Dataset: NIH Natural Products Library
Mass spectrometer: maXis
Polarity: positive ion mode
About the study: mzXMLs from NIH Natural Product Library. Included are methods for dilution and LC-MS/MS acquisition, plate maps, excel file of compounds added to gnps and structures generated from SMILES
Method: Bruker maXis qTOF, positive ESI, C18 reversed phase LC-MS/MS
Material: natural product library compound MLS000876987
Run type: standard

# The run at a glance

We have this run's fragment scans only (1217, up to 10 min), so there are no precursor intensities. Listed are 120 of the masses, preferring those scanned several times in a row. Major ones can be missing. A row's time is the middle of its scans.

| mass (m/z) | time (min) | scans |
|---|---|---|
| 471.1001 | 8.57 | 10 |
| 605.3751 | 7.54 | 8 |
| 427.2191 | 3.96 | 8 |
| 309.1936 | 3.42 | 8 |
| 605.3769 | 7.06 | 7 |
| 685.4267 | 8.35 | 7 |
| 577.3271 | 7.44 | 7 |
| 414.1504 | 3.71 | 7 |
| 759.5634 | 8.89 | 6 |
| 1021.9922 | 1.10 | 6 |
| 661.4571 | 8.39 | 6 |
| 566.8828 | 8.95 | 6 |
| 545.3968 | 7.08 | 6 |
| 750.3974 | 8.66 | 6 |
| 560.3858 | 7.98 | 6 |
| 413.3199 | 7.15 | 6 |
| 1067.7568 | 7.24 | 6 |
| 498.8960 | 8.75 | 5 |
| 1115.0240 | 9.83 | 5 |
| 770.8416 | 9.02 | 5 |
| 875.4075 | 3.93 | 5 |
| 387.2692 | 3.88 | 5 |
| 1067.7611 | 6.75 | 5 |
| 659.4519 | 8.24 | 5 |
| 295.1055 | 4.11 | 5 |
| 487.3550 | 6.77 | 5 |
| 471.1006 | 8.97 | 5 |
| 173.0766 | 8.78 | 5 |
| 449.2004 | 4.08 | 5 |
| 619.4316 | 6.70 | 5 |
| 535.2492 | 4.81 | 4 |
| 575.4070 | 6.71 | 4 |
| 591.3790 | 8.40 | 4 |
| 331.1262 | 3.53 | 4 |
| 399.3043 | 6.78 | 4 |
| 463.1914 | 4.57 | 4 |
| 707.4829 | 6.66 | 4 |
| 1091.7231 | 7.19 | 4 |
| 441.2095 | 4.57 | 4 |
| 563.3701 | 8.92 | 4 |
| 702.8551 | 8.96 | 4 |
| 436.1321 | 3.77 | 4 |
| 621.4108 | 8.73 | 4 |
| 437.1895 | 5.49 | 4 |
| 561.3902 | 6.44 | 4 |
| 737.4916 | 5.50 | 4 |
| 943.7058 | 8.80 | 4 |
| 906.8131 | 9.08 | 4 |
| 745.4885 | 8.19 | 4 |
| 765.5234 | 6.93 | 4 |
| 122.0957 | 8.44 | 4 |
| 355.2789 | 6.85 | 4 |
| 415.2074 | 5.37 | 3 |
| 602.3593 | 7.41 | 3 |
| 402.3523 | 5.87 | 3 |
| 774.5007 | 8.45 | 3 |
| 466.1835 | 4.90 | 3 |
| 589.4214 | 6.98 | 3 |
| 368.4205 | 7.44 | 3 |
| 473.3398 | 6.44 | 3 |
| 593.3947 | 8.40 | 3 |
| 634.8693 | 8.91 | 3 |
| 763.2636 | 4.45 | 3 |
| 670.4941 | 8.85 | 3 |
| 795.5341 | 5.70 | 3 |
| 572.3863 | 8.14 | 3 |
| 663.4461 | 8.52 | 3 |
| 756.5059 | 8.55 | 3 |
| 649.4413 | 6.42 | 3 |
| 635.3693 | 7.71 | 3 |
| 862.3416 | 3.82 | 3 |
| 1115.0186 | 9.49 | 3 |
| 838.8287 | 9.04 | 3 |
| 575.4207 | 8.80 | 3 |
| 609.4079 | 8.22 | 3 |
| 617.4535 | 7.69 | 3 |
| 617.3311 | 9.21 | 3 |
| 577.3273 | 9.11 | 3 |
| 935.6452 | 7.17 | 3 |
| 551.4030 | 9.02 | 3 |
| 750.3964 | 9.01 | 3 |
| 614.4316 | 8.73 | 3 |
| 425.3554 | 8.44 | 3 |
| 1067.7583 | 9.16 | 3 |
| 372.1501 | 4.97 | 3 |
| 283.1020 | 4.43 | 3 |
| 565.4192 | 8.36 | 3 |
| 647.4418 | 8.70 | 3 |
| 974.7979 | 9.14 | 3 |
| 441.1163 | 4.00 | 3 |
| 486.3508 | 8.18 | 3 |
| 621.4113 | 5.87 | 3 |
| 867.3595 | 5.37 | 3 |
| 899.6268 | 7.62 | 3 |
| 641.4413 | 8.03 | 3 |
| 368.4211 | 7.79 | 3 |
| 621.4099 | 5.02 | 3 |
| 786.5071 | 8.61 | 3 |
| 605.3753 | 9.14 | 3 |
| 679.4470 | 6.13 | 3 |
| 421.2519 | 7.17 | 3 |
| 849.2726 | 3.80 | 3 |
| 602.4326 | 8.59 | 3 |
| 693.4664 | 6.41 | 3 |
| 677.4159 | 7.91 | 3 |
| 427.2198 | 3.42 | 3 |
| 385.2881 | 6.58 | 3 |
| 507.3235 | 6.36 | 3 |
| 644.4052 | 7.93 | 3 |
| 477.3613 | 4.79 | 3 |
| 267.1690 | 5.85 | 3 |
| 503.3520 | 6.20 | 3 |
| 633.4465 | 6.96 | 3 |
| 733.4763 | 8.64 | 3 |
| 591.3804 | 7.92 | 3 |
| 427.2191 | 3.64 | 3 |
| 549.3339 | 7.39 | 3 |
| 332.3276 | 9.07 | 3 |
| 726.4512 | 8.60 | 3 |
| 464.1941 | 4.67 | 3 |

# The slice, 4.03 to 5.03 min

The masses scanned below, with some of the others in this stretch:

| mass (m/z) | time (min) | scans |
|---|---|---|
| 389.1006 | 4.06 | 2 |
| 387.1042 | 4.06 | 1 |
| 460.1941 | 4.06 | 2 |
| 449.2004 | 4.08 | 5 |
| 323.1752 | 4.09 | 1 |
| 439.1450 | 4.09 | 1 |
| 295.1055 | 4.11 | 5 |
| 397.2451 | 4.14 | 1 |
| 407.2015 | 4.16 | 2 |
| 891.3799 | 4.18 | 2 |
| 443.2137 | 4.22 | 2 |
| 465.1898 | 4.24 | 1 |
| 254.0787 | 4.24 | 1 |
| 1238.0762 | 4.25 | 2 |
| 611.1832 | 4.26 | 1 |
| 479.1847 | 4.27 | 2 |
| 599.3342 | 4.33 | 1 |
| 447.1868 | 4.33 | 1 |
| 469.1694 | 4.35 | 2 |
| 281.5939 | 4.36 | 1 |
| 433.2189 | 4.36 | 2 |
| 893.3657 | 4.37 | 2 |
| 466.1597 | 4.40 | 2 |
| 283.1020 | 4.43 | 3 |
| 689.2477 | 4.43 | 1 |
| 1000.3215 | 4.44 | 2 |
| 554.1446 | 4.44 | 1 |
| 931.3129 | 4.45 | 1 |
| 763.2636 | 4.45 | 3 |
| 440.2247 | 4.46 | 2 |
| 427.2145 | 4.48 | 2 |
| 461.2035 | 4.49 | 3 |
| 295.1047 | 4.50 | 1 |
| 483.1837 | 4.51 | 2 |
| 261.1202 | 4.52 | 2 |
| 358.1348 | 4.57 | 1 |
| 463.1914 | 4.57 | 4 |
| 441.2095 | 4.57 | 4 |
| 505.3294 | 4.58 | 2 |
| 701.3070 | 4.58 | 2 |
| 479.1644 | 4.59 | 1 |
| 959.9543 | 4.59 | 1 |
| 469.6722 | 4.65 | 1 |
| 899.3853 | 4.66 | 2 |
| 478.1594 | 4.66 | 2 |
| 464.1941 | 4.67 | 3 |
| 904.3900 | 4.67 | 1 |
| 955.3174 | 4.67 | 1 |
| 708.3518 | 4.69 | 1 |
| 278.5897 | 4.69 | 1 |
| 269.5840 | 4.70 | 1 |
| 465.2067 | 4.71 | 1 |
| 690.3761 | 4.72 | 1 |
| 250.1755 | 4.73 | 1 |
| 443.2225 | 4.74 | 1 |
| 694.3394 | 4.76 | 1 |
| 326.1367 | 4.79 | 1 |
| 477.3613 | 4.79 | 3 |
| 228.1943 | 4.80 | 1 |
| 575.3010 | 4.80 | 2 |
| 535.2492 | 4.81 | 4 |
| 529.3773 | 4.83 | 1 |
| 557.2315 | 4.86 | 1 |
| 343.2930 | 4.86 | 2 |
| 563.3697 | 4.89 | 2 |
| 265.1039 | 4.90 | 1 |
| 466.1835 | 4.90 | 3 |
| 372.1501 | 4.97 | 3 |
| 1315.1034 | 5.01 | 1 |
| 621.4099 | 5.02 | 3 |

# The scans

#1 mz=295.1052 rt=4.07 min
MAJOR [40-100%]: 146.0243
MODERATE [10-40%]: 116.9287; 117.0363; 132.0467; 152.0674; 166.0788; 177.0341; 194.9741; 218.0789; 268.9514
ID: [M+H]+ of C17H14N2O3, probably cyclopenin, CN1C(=O)c2ccccc2N=C(O)C12OC2c1ccccc1. Likely class: Benzodiazepines.
Ranked candidates for C17H14N2O3 [M+H]+: 83% cyclopenin, CN1C(=O)c2ccccc2N=C(O)C12OC2c1ccccc1; 17% other

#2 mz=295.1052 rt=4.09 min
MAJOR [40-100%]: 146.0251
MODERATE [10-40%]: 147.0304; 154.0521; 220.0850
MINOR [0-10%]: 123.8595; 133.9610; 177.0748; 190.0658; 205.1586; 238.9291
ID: [M+H]+ of C17H14N2O3, probably cyclopenin, CN1C(=O)c2ccccc2N=C(O)C12OC2c1ccccc1.
Ranked candidates for C17H14N2O3 [M+H]+: 71% cyclopenin, CN1C(=O)c2ccccc2N=C(O)C12OC2c1ccccc1; 29% other
Annotated peaks: m/z 154.0521 C7H8NO3+ (C10H7N lost); m/z 190.0658 C14H8N+ (C3H7NO3 lost)

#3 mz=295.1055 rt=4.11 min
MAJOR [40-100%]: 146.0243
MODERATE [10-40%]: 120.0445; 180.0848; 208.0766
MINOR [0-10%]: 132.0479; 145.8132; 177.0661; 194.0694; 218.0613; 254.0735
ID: Tentative: cyclopenin (C17H14N2O3, [M+H]+), CN1C(=O)c2ccccc2NC(=O)C12OC2c1ccccc1, or a close isomer. Compound class: Benzodiazepines.
Annotated peaks: m/z 120.0445 C7H6NO+ (C10H9NO2 lost); m/z 177.0661 C9H9N2O2+ (C8H6O lost); m/z 208.0766 C14H10NO+ (C3H5NO2 lost)

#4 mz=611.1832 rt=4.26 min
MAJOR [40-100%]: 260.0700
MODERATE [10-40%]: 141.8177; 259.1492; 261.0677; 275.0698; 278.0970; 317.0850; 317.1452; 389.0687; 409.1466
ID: [2M+Na]+ of C17H14N2O3, probably cyclopenin, CN1C(=O)c2ccccc2N=C(O)C12OC2c1ccccc1. This ion alone may not settle the call.

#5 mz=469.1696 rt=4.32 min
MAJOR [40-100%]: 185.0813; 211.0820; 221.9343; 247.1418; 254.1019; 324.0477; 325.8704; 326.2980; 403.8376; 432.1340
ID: Ion formula C26H26N2NaO5+; adduct and structure open. This ion alone may not settle the call.

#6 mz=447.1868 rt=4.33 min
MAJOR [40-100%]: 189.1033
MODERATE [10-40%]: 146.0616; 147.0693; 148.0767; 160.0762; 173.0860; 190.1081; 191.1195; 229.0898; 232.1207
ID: Likely formula C26H26N2O5 ([M+H]+, ion C26H27N2O5+). Likely class: Lupin alkaloids.
Ranked candidates for C26H26N2O5 [M+H]+: 21% O=C(COc1ccc2c3c(c(=O)oc2c1)CCCC3)N1CC2CC(C1)c1cccc(=O)n1C2; 6% Cc1cc(OCC(=O)N2CC3CC(C2)c2cccc(=O)n2C3)c2c3c(c(=O)oc2c1)CCC3; 6% Cc1c(OCC(=O)N2CC3CC(C2)c2cccc(=O)n2C3)ccc2c3c(c(=O)oc12)CCC3; 67% other
Annotated peaks: m/z 146.0616 C9H8NO+; m/z 148.0767 C9H10NO+; m/z 160.0762 C10H10NO+; m/z 189.1033 C11H13N2O+; m/z 191.1195 C11H15N2O+

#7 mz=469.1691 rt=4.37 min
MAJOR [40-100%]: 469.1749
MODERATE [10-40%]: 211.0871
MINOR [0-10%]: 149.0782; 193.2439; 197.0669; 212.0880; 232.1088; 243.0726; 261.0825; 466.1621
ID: Appears at about the same time as scan 6, and the two masses fit one molecule, C26H26N2O5, as [M+H]+ there and [M+Na]+ here. The ion is then C26H26N2NaO5+.

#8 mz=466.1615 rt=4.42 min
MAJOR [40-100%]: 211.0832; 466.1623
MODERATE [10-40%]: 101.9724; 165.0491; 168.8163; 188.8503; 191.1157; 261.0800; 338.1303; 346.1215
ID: Best ion formula, uncertain: C27H25NNaO5+. This ion alone may not settle the call.

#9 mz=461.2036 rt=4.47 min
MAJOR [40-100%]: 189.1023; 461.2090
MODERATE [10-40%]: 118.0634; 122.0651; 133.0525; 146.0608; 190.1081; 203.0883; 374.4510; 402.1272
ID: [M+H]+ of C27H28N2O5; probably Cc1c(OCC(=O)N2CC3CC(C2)c2cccc(=O)n2C3)ccc2c3c(c(=O)oc12)CCCC3 or a near isomer.
Ranked candidates for C27H28N2O5 [M+H]+: 37% Cc1c(OCC(=O)N2CC3CC(C2)c2cccc(=O)n2C3)ccc2c3c(c(=O)oc12)CCCC3; 32% Cc1c(OC(C)C(=O)N2CC3CC(C2)c2cccc(=O)n2C3)ccc2c3c(c(=O)oc12)CCC3; 8% Cc1cc(OCC(=O)N2CC3CC(C2)c2cccc(=O)n2C3)c2c3c(c(=O)oc2c1)CCCC3; 23% other
Annotated peaks: m/z 146.0608 C9H8NO+; m/z 189.1023 C11H13N2O+; m/z 203.0883 C16H11+; m/z 461.2090 C27H29N2O5+ (precursor)

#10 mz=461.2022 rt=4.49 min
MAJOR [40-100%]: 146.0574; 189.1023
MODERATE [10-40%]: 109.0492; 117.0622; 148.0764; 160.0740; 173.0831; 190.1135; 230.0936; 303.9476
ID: Tentatively Cc1c(OCC(=O)N2CC3CC(C2)c2cccc(=O)n2C3)ccc2c3c(c(=O)oc12)CCCC3 or a related isomer (C27H28N2O5, [M+H]+).
Ranked candidates for C27H28N2O5 [M+H]+: 35% Cc1c(OCC(=O)N2CC3CC(C2)c2cccc(=O)n2C3)ccc2c3c(c(=O)oc12)CCCC3; 15% Cc1c(OC(C)C(=O)N2CC3CC(C2)c2cccc(=O)n2C3)ccc2c3c(c(=O)oc12)CCC3; 50% other
Annotated peaks: m/z 109.0492 C3H9O4+; m/z 148.0764 C9H10NO+; m/z 173.0831 C8H13O4+; m/z 189.1023 C11H13N2O+

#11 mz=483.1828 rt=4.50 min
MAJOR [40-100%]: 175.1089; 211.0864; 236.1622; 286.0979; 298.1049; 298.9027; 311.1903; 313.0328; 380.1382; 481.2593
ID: Appears at about the same time as scan 9, and the two masses fit one molecule, C27H28N2O5, as [M+H]+ there and [M+Na]+ here. Tentatively Cc1c(OCC(=O)N2CC3CC(C2)c2cccc(=O)n2C3)ccc2c3c(c(=O)oc12)CCCC3 or a related isomer (C27H28N2O5, [M+Na]+). This ion alone may not settle the call.

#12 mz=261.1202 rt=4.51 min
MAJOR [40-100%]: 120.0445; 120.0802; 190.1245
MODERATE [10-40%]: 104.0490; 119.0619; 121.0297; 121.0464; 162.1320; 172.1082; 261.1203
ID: Likely formula C14H16N2O3 ([M+H]+, ion C14H17N2O3+).
Ranked candidates for C14H16N2O3 [M+H]+: 46% Phetharbital, CCC1(CC)C(=O)NC(=O)N(c2ccccc2)C1=O; 54% other
Annotated peaks: m/z 104.0490 C7H6N+ (C7H11NO3 lost); m/z 119.0619 C7H7N2+ (C7H10O3 lost); m/z 120.0445 C7H6NO+ (C7H11NO2 lost); m/z 120.0802 C8H10N+ (C6H7NO3 lost); m/z 121.0297 C7H5O2+ (C7H12N2O lost); m/z 190.1245 C12H16NO+ (C2HNO2 lost)

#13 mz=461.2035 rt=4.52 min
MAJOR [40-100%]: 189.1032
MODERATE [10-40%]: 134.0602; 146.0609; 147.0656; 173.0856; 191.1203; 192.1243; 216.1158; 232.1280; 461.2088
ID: [M+H]+ of C27H28N2O5; probably Cc1c(OCC(=O)N2CC3CC(C2)c2cccc(=O)n2C3)ccc2c3c(c(=O)oc12)CCCC3 or a near isomer. Likely class: Lupin alkaloids.
Ranked candidates for C27H28N2O5 [M+H]+: 45% Cc1c(OCC(=O)N2CC3CC(C2)c2cccc(=O)n2C3)ccc2c3c(c(=O)oc12)CCCC3; 26% Cc1c(OC(C)C(=O)N2CC3CC(C2)c2cccc(=O)n2C3)ccc2c3c(c(=O)oc12)CCC3; 8% Cc1cc(OCC(=O)N2CC3CC(C2)c2cccc(=O)n2C3)c2c3c(c(=O)oc2c1)CCCC3; 21% other
Annotated peaks: m/z 134.0602 C8H8NO+; m/z 146.0609 C9H8NO+; m/z 147.0656 C6H11O4+; m/z 189.1032 C11H13N2O+; m/z 191.1203 C11H15N2O+; m/z 192.1243 C8H18NO4+; m/z 461.2088 C27H29N2O5+ (precursor)

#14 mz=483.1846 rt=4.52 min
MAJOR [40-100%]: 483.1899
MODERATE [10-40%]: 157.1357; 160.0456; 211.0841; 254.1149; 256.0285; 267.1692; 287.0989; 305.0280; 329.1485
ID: Comes out with scan 9, and together they fit one molecule, C27H28N2O5, as [M+H]+ there and [M+Na]+ here. Tentatively Cc1c(OCC(=O)N2CC3CC(C2)c2cccc(=O)n2C3)ccc2c3c(c(=O)oc12)CCCC3 or a related isomer (C27H28N2O5, [M+Na]+). This ion alone may not settle the call.
Annotated peaks: m/z 157.1357 C8H17N2O+; m/z 211.0841 C11H12N2NaO+; m/z 254.1149 C14H17NNaO2+; m/z 287.0989 C13H16N2NaO4+ (C14H12O lost); m/z 483.1899 C27H28N2NaO5+ (precursor)

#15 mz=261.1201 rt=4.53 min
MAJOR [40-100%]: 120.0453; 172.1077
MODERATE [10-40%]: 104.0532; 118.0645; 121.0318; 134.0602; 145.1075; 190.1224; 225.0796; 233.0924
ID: Best ion formula, uncertain: C14H17N2O3+. A better scan would help confirm this.

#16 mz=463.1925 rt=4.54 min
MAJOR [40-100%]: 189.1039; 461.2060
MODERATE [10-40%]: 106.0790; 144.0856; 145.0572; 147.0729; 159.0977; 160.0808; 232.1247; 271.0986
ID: Best ion formula, uncertain: C23H28N4NaO5+. This ion alone may not settle the call.
Annotated peaks: m/z 145.0572 C3H10N2NaO3+; m/z 189.1039 C11H13N2O+

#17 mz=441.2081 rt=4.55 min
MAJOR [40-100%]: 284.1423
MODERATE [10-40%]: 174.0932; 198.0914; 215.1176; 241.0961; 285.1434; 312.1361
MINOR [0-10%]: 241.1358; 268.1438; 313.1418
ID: [M+H]+ of C23H28N4O5; probably COc1ccc2[nH]c3c(c2c1)CCN1C(=O)N(C(C)C(=O)NCC2CCCO2)C(=O)C31C or a near isomer.
Annotated peaks: m/z 174.0932 C11H12NO+; m/z 198.0914 C13H12NO+; m/z 215.1176 C13H15N2O+; m/z 241.1358 C15H17N2O+; m/z 268.1438 C16H18N3O+ (C7H11NO4 lost)

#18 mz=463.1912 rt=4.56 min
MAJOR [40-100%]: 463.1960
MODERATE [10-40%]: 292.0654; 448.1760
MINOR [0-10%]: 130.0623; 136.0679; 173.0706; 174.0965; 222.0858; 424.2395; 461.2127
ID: Elutes with scan 17, and together they fit one molecule, C23H28N4O5, as [M+H]+ there and [M+Na]+ here. [M+Na]+ of C23H28N4O5; probably COc1ccc2[nH]c3c(c2c1)CCN1C(=O)N(C(C)C(=O)NCC2CCCO2)C(=O)C31C or a near isomer. Likely class: Carboxylic acids and derivatives. This ion alone may not settle the call.

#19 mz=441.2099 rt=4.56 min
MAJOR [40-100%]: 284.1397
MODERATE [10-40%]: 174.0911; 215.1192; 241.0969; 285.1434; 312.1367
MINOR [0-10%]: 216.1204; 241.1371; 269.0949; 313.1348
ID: [M+H]+ of C23H28N4O5; probably COc1ccc2[nH]c3c(c2c1)CCN1C(=O)N(C(C)C(=O)NCC2CCCO2)C(=O)C31C or a near isomer. Likely class: Carboxylic acids and derivatives.
Annotated peaks: m/z 174.0911 C11H12NO+; m/z 215.1192 C13H15N2O+; m/z 241.0969 C14H13N2O2+; m/z 284.1397 C16H18N3O2+ (C7H11NO3 lost); m/z 313.1348 C21H17N2O+

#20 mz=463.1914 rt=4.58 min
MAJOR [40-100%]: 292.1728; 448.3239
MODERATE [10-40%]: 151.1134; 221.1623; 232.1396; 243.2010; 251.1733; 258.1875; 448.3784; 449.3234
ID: Comes out with scan 17, and the two masses fit one molecule, C23H28N4O5, as [M+H]+ there and [M+Na]+ here. The ion is then C23H28N4NaO5+.

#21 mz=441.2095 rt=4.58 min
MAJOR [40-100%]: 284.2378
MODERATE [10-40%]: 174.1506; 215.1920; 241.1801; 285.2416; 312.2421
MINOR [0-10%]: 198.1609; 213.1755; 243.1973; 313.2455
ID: Ion formula C23H29N4O5+; adduct and structure open. A better scan would help confirm this. Much of the strong signal is not assigned to this ion.

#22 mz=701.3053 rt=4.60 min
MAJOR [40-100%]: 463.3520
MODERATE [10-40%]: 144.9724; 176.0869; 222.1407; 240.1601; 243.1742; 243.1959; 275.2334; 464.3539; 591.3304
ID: No confident match or formula.

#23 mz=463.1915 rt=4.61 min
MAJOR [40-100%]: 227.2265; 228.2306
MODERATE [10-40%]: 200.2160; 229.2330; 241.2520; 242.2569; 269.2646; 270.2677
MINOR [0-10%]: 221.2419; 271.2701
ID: Elutes with scan 17, and together they fit one molecule, C23H28N4O5, as [M+H]+ there and [M+Na]+ here. The ion is then C23H28N4NaO5+.

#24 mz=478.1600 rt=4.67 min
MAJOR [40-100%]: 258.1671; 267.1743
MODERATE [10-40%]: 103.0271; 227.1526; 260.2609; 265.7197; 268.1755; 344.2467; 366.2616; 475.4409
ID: Best ion formula, uncertain: C28H25NNaO5+. This ion alone may not settle the call. Much of the strong signal is not assigned to this ion.

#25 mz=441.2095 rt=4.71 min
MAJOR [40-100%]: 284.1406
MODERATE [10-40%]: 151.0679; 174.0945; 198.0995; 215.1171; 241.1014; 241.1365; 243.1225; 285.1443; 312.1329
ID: [M+H]+ of C23H28N4O5; probably COc1ccc2[nH]c3c(c2c1)CCN1C(=O)N(C(C)C(=O)NCC2CCCO2)C(=O)C31C or a near isomer.
Annotated peaks: m/z 215.1171 C13H15N2O+; m/z 241.1014 C19H13+; m/z 241.1365 C15H17N2O+; m/z 284.1406 C16H18N3O2+ (C7H11NO3 lost); m/z 312.1329 C17H18N3O3+ (C6H11NO2 lost)

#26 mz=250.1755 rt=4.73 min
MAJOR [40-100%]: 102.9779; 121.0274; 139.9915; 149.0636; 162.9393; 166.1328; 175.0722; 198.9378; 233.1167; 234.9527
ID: Best ion formula, uncertain: C13H25NNaO2+. This ion alone may not settle the call. Much of the strong signal is not assigned to this ion.

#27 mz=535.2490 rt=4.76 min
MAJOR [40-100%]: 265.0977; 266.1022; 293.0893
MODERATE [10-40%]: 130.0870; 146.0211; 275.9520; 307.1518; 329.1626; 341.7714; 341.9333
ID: Tentatively CCC(C)C(NC(=O)C(Cc1ccccc1)n1c(=O)[nH]c2ccccc2c1=O)C(=O)N1CCC(C(=O)O)CC1 or a related isomer (C29H34N4O6, [M+H]+). A better scan would help confirm this.
Ranked candidates for C29H34N4O6 [M+H]+: 28% CCC(C)C(NC(=O)C(Cc1ccccc1)n1c(=O)[nH]c2ccccc2c1=O)C(=O)N1CCC(C(=O)O)CC1; 16% CC(C)CC(NC(=O)C(Cc1ccccc1)n1c(O)nc2ccccc2c1=O)C(=O)N1CCC(C(=O)O)CC1; 56% other
Annotated peaks: m/z 130.0870 C6H12NO2+; m/z 146.0211 C3H4N3O4+; m/z 265.0977 C16H13N2O2+; m/z 293.0893 C12H13N4O5+

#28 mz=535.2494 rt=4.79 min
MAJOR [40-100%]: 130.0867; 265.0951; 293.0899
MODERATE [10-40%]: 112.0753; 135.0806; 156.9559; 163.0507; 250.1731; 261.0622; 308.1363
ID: Tentatively CCC(C)C(NC(=O)C(Cc1ccccc1)n1c(=O)[nH]c2ccccc2c1=O)C(=O)N1CCC(C(=O)O)CC1 or a related isomer (C29H34N4O6, [M+H]+). A better scan would help confirm this.
Ranked candidates for C29H34N4O6 [M+H]+: 28% CCC(C)C(NC(=O)C(Cc1ccccc1)n1c(=O)[nH]c2ccccc2c1=O)C(=O)N1CCC(C(=O)O)CC1; 16% CC(C)CC(NC(=O)C(Cc1ccccc1)n1c(O)nc2ccccc2c1=O)C(=O)N1CCC(C(=O)O)CC1; 56% other
Annotated peaks: m/z 112.0753 C6H10NO+; m/z 130.0867 C6H12NO2+; m/z 135.0806 C9H11O+; m/z 163.0507 C8H7N2O2+; m/z 261.0622 C11H9N4O4+

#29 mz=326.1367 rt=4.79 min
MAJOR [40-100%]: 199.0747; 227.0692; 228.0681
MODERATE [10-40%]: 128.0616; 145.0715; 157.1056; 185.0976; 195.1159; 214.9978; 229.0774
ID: [M+H]+ of C19H19NO4; probably Cc1coc2cc3oc(=O)c(CCC(=O)NC4CC4)c(C)c3cc12 or a near isomer. Likely class: Coumarins and derivatives.
Annotated peaks: m/z 185.0976 C13H13O+ (C6H7NO3 lost); m/z 195.1159 C15H15+ (C4H5NO4 lost); m/z 199.0747 C13H11O2+ (C6H9NO2 lost); m/z 227.0692 C14H11O3+ (C5H9NO lost); m/z 228.0681 C13H10NO3+ (C6H10O lost)

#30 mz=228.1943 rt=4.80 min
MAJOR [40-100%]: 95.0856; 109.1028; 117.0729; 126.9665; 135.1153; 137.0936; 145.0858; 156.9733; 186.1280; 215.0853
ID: Best ion formula, uncertain: C13H26NO2+. A better scan would help confirm this. Much of the strong signal is not assigned to this ion.

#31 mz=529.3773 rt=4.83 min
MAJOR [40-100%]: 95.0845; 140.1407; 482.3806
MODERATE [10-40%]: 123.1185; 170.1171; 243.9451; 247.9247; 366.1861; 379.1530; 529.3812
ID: Small ions: 123.1185 C9H15+.

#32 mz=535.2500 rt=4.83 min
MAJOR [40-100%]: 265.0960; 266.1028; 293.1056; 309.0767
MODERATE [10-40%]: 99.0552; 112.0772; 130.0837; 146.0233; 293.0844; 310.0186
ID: [M+H]+ of C29H34N4O6; probably CCC(C)C(NC(=O)C(Cc1ccccc1)n1c(=O)[nH]c2ccccc2c1=O)C(=O)N1CCC(C(=O)O)CC1 or a near isomer.
Ranked candidates for C29H34N4O6 [M+H]+: 45% CCC(C)C(NC(=O)C(Cc1ccccc1)n1c(=O)[nH]c2ccccc2c1=O)C(=O)N1CCC(C(=O)O)CC1; 26% CC(C)CC(NC(=O)C(Cc1ccccc1)n1c(O)nc2ccccc2c1=O)C(=O)N1CCC(C(=O)O)CC1; 29% other
Annotated peaks: m/z 99.0552 C4H7N2O+; m/z 112.0772 C6H10NO+; m/z 266.1028 C13H16NO5+; m/z 309.0767 C18H13O5+

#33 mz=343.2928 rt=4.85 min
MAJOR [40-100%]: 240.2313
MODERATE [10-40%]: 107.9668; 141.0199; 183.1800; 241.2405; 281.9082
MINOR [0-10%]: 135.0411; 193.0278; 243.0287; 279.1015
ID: Best ion formula, uncertain: C19H39N2O3+.
Annotated peaks: m/z 240.2313 C15H30NO+ (C4H9NO2 lost)

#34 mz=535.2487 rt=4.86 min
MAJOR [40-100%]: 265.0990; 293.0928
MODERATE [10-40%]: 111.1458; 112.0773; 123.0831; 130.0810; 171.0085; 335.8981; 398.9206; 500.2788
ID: Tentatively CCC(C)C(NC(=O)C(Cc1ccccc1)n1c(=O)[nH]c2ccccc2c1=O)C(=O)N1CCC(C(=O)O)CC1 or a related isomer (C29H34N4O6, [M+H]+). A better scan would help confirm this.
Ranked candidates for C29H34N4O6 [M+H]+: 28% CCC(C)C(NC(=O)C(Cc1ccccc1)n1c(=O)[nH]c2ccccc2c1=O)C(=O)N1CCC(C(=O)O)CC1; 16% CC(C)CC(NC(=O)C(Cc1ccccc1)n1c(O)nc2ccccc2c1=O)C(=O)N1CCC(C(=O)O)CC1; 56% other
Annotated peaks: m/z 112.0773 C6H10NO+; m/z 293.0928 C17H13N2O3+

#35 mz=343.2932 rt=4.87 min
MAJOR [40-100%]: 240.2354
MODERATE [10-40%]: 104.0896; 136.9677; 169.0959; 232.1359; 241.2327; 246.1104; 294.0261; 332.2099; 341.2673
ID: Best ion formula, uncertain: C19H39N2O3+. Much of the strong signal is not assigned to this ion.

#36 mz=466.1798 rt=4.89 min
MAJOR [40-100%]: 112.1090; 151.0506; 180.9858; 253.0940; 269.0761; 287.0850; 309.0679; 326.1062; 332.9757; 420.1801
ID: Best ion formula, uncertain: C26H28NO7+. A better scan would help confirm this. Much of the strong signal is not assigned to this ion.

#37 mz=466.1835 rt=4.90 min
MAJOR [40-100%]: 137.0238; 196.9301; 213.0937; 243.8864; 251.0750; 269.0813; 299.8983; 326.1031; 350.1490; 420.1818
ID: Likely formula C26H27NO7 ([M+H]+, ion C26H28NO7+).
Ranked candidates for C26H27NO7 [M+H]+: 22% Cc1oc2cc(OCC(=O)NCC3CCC(C(=O)O)CC3)ccc2c(=O)c1Oc1ccccc1; 16% COc1ccc(C=C2Oc3cc(OCC(=O)NCC4CCC(C(=O)O)CC4)ccc3C2=O)cc1; 5% COc1ccc(-c2cc(=O)oc3cc(OCC(=O)NCC4CCC(C(=O)O)CC4)ccc23)cc1; 4% COc1ccc(-c2cc3ccc(OCC(=O)NCC4CCC(C(=O)O)CC4)cc3oc2=O)cc1; 53% other
Annotated peaks: m/z 137.0238 C7H5O3+; m/z 213.0937 C14H13O2+; m/z 269.0813 C16H13O4+ (C10H15NO3 lost); m/z 326.1031 C18H16NO5+ (C8H12O2 lost); m/z 420.1818 C25H26NO5+ (CH2O2 lost)

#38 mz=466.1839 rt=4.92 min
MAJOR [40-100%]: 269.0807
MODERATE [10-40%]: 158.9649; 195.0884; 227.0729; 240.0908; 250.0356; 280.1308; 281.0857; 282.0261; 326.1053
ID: Best ion formula, uncertain: C26H28NO7+.

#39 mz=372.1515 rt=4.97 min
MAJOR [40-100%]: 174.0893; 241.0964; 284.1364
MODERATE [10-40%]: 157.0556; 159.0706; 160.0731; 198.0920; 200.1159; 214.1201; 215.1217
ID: Likely formula C19H21N3O5 ([M+H]+, ion C19H22N3O5+).
Ranked candidates for C19H21N3O5 [M+H]+: 39% COC(=O)C(C)N1C(=O)N2CCc3c([nH]c4ccc(OC)cc34)C2(C)C1=O; 61% other
Annotated peaks: m/z 160.0731 C5H10N3O3+; m/z 198.0920 C13H12NO+ (C6H10N2O4 lost); m/z 214.1201 C9H16N3O3+ (C10H6O2 lost); m/z 241.0964 C14H13N2O2+ (C5H9NO3 lost)

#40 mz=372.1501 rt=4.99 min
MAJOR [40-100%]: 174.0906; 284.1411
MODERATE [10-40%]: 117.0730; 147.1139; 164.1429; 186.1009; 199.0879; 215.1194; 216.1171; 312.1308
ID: Tentatively COC(=O)C(C)N1C(=O)N2CCc3c([nH]c4ccc(OC)cc34)C2(C)C1=O or a related isomer (C19H21N3O5, [M+H]+). A better scan would help confirm this.
Annotated peaks: m/z 147.1139 C6H15N2O2+; m/z 164.1429 C11H18N+; m/z 174.0906 C11H12NO+ (C8H10N2O4 lost); m/z 199.0879 C12H11N2O+ (C7H11NO4 lost); m/z 215.1194 C13H15N2O+ (C6H7NO4 lost); m/z 284.1411 C16H18N3O2+ (C3H4O3 lost)

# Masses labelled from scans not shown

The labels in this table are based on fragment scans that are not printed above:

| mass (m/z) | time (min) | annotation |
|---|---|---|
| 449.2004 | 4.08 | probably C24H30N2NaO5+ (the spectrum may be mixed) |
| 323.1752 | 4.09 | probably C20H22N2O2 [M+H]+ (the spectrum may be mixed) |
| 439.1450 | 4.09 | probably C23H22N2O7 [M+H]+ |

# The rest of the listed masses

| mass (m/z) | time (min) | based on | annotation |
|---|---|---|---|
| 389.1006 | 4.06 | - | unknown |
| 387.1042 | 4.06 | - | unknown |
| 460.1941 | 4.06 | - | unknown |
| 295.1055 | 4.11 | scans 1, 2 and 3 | likely cyclopenin, C17H14N2O3 [M+H]+ |
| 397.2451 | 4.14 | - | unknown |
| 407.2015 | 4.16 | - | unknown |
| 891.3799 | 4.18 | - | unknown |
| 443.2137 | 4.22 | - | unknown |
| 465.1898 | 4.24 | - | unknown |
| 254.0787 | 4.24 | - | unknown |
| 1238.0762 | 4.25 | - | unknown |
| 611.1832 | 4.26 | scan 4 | likely cyclopenin, C17H14N2O3 [2M+Na]+ |
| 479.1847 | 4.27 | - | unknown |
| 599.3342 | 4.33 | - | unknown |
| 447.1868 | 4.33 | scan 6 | probably C26H26N2O5 [M+H]+ |
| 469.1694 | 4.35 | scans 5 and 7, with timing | probably [M+Na]+ of the molecule that gives 447.1868 (C26H26N2O5) |
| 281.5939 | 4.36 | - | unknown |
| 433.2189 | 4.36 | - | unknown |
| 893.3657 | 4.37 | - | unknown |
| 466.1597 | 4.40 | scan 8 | tentatively C27H25NNaO5+ |
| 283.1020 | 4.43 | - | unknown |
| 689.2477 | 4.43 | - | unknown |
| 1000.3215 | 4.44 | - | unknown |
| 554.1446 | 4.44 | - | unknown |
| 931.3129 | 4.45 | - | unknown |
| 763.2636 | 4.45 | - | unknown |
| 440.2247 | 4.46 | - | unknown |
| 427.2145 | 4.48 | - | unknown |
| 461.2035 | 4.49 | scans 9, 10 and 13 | likely Cc1c(OCC(=O)N2CC3CC(C2)c2cccc(=O)n2C3)ccc2c3c(c(=O)oc12)CCCC3 or an isomer, C27H28N2O5 [M+H]+ |
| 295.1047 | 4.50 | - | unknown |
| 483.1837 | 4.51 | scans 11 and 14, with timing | probably [M+Na]+ of the molecule that gives 461.2035 (C27H28N2O5) |
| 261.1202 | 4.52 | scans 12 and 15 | probably C14H16N2O3 [M+H]+ |
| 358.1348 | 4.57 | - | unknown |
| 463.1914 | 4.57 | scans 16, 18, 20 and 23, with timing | probably [M+Na]+ of the molecule that gives 441.2095 (C23H28N4O5) |
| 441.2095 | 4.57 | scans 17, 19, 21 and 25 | likely COc1ccc2[nH]c3c(c2c1)CCN1C(=O)N(C(C)C(=O)NCC2CCCO2)C(=O)C31C or an isomer, C23H28N4O5 [M+H]+ |
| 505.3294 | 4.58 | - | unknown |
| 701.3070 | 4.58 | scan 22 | unknown |
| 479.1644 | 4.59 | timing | probably [M+K]+ of the molecule that gives 441.2095 (C23H28N4O5) |
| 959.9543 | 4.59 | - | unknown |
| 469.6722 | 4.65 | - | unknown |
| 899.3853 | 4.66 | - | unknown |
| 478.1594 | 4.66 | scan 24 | tentatively C28H25NNaO5+ (the spectrum may be mixed) |
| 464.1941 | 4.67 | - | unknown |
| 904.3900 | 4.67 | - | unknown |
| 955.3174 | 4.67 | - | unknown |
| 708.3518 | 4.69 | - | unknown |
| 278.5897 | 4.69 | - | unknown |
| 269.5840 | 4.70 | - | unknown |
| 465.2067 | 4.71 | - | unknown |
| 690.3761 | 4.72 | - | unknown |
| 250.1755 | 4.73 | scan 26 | tentatively C13H25NNaO2+ (the spectrum may be mixed) |
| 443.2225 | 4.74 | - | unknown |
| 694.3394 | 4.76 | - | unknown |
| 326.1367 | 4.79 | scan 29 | likely Cc1coc2cc3oc(=O)c(CCC(=O)NC4CC4)c(C)c3cc12 or an isomer, C19H19NO4 [M+H]+ |
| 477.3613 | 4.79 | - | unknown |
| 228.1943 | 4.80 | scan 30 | tentatively C13H26NO2+ (the spectrum may be mixed) |
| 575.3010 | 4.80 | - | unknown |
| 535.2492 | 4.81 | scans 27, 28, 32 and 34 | likely CCC(C)C(NC(=O)C(Cc1ccccc1)n1c(=O)[nH]c2ccccc2c1=O)C(=O)N1CCC(C(=O)O)CC1 or an isomer, C29H34N4O6 [M+H]+ |
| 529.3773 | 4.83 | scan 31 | unknown |
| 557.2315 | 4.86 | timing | probably [M+Na]+ of the molecule that gives 535.2492 (C29H34N4O6) |
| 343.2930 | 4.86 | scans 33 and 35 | tentatively C19H39N2O3+ |
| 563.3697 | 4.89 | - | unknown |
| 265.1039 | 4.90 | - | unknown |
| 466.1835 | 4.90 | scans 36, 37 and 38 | probably C26H27NO7 [M+H]+ |
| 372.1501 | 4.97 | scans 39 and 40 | tentatively COC(=O)C(C)N1C(=O)N2CCc3c([nH]c4ccc(OC)cc34)C2(C)C1=O or an isomer, C19H21N3O5 [M+H]+ |
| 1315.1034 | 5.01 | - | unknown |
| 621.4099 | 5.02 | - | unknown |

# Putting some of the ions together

- At 4.33 min, 2 masses probably come from one molecule, C26H26N2O5: 447.1868 [M+H]+ and 469.1694 [M+Na]+.
- At 4.49 min, 2 masses probably come from one molecule, likely Cc1c(OCC(=O)N2CC3CC(C2)c2cccc(=O)n2C3)ccc2c3c(c(=O)oc12)CCCC3 or an isomer (C27H28N2O5): 461.2035 [M+H]+ and 483.1837 [M+Na]+.
- At 4.57 min, 3 masses probably come from one molecule, likely COc1ccc2[nH]c3c(c2c1)CCN1C(=O)N(C(C)C(=O)NCC2CCCO2)C(=O)C31C or an isomer (C23H28N4O5): 441.2095 [M+H]+, 463.1914 [M+Na]+ and 479.1644 [M+K]+.
- At 4.81 min, 2 masses probably come from one molecule, likely CCC(C)C(NC(=O)C(Cc1ccccc1)n1c(=O)[nH]c2ccccc2c1=O)C(=O)N1CCC(C(=O)O)CC1 or an isomer (C29H34N4O6): 535.2492 [M+H]+ and 557.2315 [M+Na]+.